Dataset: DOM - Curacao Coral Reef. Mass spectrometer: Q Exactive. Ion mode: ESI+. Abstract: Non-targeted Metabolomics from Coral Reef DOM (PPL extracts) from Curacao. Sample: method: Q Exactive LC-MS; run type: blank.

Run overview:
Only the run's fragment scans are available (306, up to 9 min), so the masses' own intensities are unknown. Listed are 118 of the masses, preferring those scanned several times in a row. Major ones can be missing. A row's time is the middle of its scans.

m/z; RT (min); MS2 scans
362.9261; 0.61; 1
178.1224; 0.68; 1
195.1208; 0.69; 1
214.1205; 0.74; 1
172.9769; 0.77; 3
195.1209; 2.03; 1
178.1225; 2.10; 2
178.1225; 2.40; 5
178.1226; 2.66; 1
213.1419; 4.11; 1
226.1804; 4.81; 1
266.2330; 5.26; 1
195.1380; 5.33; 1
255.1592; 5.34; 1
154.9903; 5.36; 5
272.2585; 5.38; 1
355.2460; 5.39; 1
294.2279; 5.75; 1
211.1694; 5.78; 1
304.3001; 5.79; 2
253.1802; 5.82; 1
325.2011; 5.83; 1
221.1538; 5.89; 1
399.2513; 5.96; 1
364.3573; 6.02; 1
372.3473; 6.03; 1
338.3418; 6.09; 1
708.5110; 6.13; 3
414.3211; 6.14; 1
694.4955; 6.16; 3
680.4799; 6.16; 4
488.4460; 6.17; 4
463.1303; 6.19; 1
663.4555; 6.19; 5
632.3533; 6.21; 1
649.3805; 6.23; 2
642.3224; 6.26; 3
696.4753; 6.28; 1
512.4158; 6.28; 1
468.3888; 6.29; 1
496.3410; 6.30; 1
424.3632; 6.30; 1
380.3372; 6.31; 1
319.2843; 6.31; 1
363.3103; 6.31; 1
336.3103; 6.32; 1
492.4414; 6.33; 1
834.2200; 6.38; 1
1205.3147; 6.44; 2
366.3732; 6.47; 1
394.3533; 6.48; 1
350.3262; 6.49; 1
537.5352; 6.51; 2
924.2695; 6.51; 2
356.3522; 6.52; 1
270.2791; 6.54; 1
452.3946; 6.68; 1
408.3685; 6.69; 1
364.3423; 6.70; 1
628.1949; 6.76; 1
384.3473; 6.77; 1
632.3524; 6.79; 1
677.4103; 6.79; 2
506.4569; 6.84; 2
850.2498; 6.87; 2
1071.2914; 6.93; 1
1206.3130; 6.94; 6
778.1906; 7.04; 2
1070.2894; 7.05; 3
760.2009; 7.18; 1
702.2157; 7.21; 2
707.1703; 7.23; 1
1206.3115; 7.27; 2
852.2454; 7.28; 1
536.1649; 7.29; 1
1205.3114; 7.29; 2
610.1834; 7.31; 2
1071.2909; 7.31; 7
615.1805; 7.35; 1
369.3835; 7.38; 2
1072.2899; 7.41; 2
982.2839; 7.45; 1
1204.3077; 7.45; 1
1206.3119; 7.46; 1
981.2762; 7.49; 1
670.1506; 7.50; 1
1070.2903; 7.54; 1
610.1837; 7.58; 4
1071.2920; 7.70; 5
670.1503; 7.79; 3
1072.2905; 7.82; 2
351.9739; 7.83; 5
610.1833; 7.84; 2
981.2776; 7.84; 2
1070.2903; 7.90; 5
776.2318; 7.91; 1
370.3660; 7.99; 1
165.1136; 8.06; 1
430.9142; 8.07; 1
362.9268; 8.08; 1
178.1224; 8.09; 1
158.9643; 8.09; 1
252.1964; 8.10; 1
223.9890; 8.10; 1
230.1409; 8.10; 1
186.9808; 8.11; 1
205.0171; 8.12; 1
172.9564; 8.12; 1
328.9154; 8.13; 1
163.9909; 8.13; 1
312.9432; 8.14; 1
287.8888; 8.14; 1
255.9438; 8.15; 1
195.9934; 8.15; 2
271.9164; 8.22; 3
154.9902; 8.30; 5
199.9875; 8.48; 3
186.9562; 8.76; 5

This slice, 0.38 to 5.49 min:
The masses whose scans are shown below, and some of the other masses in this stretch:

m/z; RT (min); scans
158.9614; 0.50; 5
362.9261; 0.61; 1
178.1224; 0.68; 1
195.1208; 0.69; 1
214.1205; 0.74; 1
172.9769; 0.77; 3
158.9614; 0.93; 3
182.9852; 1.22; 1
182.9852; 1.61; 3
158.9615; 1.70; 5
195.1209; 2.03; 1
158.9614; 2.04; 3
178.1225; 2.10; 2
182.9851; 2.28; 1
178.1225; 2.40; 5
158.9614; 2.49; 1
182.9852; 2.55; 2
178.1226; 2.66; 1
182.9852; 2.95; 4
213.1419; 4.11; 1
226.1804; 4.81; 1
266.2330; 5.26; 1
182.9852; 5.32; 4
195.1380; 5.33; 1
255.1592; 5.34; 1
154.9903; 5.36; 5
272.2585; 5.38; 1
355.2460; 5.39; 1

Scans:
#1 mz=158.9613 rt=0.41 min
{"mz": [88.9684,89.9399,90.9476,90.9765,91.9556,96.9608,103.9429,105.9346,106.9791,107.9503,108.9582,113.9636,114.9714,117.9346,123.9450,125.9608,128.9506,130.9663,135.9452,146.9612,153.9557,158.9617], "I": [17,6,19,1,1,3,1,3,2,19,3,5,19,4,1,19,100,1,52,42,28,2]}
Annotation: Reads as salt cluster ion. (p = 0.80)

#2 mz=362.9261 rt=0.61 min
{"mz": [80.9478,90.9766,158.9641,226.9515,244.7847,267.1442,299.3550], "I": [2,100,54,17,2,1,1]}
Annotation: Reads as salt cluster ion. (p = 0.94)

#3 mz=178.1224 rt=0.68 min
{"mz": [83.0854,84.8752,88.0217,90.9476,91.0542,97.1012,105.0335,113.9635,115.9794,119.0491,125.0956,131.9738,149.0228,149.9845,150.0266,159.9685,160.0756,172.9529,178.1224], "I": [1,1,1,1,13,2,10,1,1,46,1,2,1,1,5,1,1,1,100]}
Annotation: Tentatively trimethyl(phenacyl)azanium, C[N+](C)(C)CC(=O)c1ccccc1 (C11H16NO, [M]+). (p = 0.52).
Structure candidates for C11H16NO [M]+, most likely first: 52% trimethyl(phenacyl)azanium, C[N+](C)(C)CC(=O)c1ccccc1; 48% not listed
Peak formulas, by exact mass: 178.1224: C11H16NO+ precursor; 119.0491: C8H7O+ (C3H9N lost); 105.0335: C7H5O+ (C4H11N lost); 91.0542: C7H7+ (C4H9NO lost)

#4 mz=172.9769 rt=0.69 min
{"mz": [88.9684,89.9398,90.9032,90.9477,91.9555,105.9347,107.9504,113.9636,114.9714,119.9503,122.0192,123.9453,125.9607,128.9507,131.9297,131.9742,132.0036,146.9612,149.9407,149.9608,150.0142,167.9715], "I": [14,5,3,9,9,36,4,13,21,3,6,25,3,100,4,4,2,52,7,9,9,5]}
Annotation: Reads as inorganic or metal-containing ion. (p = 0.80)

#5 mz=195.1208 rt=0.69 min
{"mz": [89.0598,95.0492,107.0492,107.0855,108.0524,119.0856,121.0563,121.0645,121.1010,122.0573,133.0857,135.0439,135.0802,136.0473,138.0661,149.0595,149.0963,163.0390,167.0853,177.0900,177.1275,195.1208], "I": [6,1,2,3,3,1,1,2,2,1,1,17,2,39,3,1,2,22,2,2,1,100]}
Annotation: Precursor loses C3H9N to 136.0473.

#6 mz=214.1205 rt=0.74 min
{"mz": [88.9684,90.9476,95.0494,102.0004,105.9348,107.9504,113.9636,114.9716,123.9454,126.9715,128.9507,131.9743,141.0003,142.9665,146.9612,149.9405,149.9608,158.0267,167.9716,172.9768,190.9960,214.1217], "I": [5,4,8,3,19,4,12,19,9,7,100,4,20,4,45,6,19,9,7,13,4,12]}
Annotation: Reads as inorganic or metal-containing ion. (p = 0.80)

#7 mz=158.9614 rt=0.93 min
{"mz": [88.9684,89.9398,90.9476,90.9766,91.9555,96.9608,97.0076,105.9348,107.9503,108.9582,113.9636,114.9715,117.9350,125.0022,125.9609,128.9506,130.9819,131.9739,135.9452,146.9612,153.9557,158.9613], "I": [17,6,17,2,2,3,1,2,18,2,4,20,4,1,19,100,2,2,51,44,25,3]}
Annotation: Reads as salt cluster ion. (p = 0.80)

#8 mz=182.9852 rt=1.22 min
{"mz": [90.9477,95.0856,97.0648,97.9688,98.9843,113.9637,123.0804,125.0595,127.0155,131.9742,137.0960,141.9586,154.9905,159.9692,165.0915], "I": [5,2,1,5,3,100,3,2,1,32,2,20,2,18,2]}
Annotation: Reads as inorganic or metal-containing ion. (p = 0.80)

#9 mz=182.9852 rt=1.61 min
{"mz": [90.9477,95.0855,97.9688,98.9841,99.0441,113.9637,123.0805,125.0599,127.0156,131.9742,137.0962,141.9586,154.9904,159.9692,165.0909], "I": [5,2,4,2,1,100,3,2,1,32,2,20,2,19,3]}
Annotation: Reads as inorganic or metal-containing ion. (p = 0.80)

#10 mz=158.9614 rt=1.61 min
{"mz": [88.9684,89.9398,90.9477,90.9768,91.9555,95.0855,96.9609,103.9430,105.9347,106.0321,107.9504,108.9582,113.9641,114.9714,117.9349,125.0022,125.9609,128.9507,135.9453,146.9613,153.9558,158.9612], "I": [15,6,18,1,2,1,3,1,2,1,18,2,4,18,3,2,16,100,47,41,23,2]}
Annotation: Reads as salt cluster ion. (p = 0.80)

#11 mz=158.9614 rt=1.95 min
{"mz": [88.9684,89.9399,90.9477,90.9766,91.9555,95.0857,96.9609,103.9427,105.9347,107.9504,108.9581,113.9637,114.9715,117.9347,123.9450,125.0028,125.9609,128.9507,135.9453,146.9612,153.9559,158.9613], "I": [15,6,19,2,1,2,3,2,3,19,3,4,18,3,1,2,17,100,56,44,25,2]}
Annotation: Reads as salt cluster ion. (p = 0.80)

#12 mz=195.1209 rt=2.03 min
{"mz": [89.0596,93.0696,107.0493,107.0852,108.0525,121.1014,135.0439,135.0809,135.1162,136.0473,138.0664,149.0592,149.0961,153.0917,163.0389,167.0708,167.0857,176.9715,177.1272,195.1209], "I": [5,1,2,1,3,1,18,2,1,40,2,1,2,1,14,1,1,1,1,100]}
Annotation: Precursor loses C3H9N to 136.0473.

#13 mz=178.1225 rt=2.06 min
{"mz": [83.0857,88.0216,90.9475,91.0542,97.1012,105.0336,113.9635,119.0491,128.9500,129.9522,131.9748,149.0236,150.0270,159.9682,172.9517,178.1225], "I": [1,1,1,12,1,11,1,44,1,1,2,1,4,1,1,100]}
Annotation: Tentatively trimethyl(phenacyl)azanium, C[N+](C)(C)CC(=O)c1ccccc1 (C11H16NO, [M]+). (p = 0.52).
Structure candidates for C11H16NO [M]+, most likely first: 52% trimethyl(phenacyl)azanium, C[N+](C)(C)CC(=O)c1ccccc1; 48% not listed
Peak formulas, by exact mass: 178.1225: C11H16NO+ precursor; 119.0491: C8H7O+ (C3H9N lost); 105.0336: C7H5O+ (C4H11N lost); 91.0542: C7H7+ (C4H9NO lost)

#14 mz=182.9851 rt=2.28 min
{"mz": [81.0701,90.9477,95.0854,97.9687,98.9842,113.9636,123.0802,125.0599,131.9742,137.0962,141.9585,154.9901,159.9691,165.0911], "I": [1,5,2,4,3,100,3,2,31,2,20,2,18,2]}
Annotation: Reads as inorganic or metal-containing ion. (p = 0.80)

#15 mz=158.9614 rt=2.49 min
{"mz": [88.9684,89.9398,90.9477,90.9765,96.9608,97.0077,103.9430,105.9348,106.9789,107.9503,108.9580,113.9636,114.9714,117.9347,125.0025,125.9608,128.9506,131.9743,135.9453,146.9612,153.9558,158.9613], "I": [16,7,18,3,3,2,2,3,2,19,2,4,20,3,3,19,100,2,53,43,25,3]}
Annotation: Reads as salt cluster ion. (p = 0.80)

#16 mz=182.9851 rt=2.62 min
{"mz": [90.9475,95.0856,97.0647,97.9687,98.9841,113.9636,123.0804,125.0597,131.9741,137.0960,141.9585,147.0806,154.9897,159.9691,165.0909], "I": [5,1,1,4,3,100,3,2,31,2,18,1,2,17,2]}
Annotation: Reads as inorganic or metal-containing ion. (p = 0.80)

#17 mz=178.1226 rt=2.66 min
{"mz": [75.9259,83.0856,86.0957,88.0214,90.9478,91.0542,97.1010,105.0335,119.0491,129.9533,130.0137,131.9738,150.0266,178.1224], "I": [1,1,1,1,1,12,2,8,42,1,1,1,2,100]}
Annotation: Tentatively trimethyl(phenacyl)azanium, C[N+](C)(C)CC(=O)c1ccccc1 (C11H16NO, [M]+). (p = 0.52).
Structure candidates for C11H16NO [M]+, most likely first: 52% trimethyl(phenacyl)azanium, C[N+](C)(C)CC(=O)c1ccccc1; 48% not listed
Peak formulas, by exact mass: 178.1224: C11H16NO+ precursor; 119.0491: C8H7O+ (C3H9N lost); 105.0335: C7H5O+ (C4H11N lost); 97.1010: C7H13+ (C4H3NO lost); 91.0542: C7H7+ (C4H9NO lost)

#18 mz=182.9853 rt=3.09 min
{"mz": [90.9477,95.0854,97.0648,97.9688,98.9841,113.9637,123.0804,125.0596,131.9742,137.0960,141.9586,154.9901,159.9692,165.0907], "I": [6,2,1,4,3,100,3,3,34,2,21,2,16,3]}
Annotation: Reads as inorganic or metal-containing ion. (p = 0.80)

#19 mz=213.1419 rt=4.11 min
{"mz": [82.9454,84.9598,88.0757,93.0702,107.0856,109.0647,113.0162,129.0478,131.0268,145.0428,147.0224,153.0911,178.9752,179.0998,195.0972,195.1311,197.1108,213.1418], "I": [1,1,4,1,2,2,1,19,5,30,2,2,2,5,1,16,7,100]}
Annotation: Precursor loses H2O to 195.1311.

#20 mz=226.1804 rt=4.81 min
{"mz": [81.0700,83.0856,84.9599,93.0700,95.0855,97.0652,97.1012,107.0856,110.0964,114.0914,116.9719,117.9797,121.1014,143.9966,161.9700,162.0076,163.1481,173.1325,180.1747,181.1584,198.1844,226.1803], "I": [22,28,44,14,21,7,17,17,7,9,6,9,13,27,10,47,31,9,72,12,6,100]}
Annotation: Best ion formula, uncertain: C13H24NO2+. (p = 0.80).
Peak formulas, by exact mass: 226.1803: C13H24NO2+ precursor; 198.1844: C12H24NO+ (CO lost); 181.1584: C12H21O+ (CH3NO lost); 180.1747: C12H22N+ (CH2O2 lost); 173.1325: C13H17+ (2 H2O + NH3 lost); 163.1481: C12H19+ (CH5NO2 lost); 121.1014: C9H13+; 114.0914: C6H12NO+; 110.0964: C7H12N+; 107.0856: C8H11+; 97.1012: C7H13+; 97.0652: C6H9O+; 95.0855: C7H11+; 93.0700: C7H9+; 83.0856: C6H11+; 81.0700: C6H9+

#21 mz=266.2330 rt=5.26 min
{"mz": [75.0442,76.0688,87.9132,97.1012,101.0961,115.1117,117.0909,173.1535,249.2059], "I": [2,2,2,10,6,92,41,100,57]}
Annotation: Likely Tri(propylene glycol) butyl ether, CCCCOCC(C)OCC(C)OCC(C)O (C13H28O4, [M+NH4]+). (p = 0.71). Class: Organooxygen compounds.
Structure candidates for C13H28O4 [M+NH4]+, most likely first: 71% Tri(propylene glycol) butyl ether, CCCCOCC(C)OCC(C)OCC(C)O; 8% 3-[3-(3-butoxypropoxy)propoxy]propan-1-ol, CCCCOCCCOCCCOCCCO; 21% not listed
Peak formulas, by exact mass: 249.2059: C13H29O4+ (NH3 lost); 173.1535: C10H21O2+; 117.0909: C6H13O2+; 115.1117: C7H15O+; 101.0961: C6H13O+; 97.1012: C7H13+

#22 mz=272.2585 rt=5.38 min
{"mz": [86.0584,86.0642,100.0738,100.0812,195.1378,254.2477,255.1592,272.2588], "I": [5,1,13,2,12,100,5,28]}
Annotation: Precursor loses H2O to 254.2477. Ranked ion formulas (unconfirmed): C16H34NO2+, score 0.81. If right, neutral C16H33NO2, [M+H]+.

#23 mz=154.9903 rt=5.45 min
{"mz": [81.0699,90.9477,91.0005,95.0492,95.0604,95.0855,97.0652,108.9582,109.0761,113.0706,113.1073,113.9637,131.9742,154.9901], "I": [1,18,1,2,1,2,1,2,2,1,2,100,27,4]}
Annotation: Reads as inorganic or metal-containing ion. (p = 0.80)

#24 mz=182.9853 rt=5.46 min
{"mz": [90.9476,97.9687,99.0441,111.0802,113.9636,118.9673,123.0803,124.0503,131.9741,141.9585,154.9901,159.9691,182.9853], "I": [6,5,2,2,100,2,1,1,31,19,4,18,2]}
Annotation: Reads as inorganic or metal-containing ion. (p = 0.80)

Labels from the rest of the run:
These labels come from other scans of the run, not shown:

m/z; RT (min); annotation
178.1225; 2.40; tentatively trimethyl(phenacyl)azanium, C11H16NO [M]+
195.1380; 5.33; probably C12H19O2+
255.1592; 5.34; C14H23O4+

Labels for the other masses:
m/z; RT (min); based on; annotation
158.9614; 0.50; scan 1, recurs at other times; probably a salt cluster ion (perhaps background, or a peak's tail)
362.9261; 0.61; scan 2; probably a salt cluster ion
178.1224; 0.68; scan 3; tentatively trimethyl(phenacyl)azanium, C11H16NO [M]+
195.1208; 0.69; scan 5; unknown
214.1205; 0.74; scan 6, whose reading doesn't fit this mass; unknown
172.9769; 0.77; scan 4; probably an inorganic or metal-containing ion
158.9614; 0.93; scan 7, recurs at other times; probably a salt cluster ion (perhaps background, or a peak's tail)
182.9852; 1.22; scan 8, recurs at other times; probably an inorganic or metal-containing ion (perhaps background, or a peak's tail)
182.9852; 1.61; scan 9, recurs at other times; probably an inorganic or metal-containing ion (perhaps background, or a peak's tail)
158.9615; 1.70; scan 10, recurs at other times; probably a salt cluster ion (perhaps background, or a peak's tail)
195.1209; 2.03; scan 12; unknown
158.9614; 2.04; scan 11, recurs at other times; probably a salt cluster ion (perhaps background, or a peak's tail)
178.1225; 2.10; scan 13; tentatively trimethyl(phenacyl)azanium, C11H16NO [M]+
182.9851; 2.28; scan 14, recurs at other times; probably an inorganic or metal-containing ion (perhaps background, or a peak's tail)
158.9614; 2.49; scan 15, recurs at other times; probably a salt cluster ion (perhaps background, or a peak's tail)
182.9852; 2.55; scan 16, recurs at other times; probably an inorganic or metal-containing ion (perhaps background, or a peak's tail)
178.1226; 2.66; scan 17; tentatively trimethyl(phenacyl)azanium, C11H16NO [M]+
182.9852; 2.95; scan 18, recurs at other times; probably an inorganic or metal-containing ion (perhaps background, or a peak's tail)
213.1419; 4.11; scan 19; unknown
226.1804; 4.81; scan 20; tentatively C13H24NO2+
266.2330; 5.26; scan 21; likely Tri(propylene glycol) butyl ether, C13H28O4 [M+NH4]+, usually a lab contaminant
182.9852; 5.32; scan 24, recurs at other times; probably an inorganic or metal-containing ion (perhaps background, or a peak's tail)
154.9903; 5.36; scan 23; probably an inorganic or metal-containing ion
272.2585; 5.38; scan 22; unknown
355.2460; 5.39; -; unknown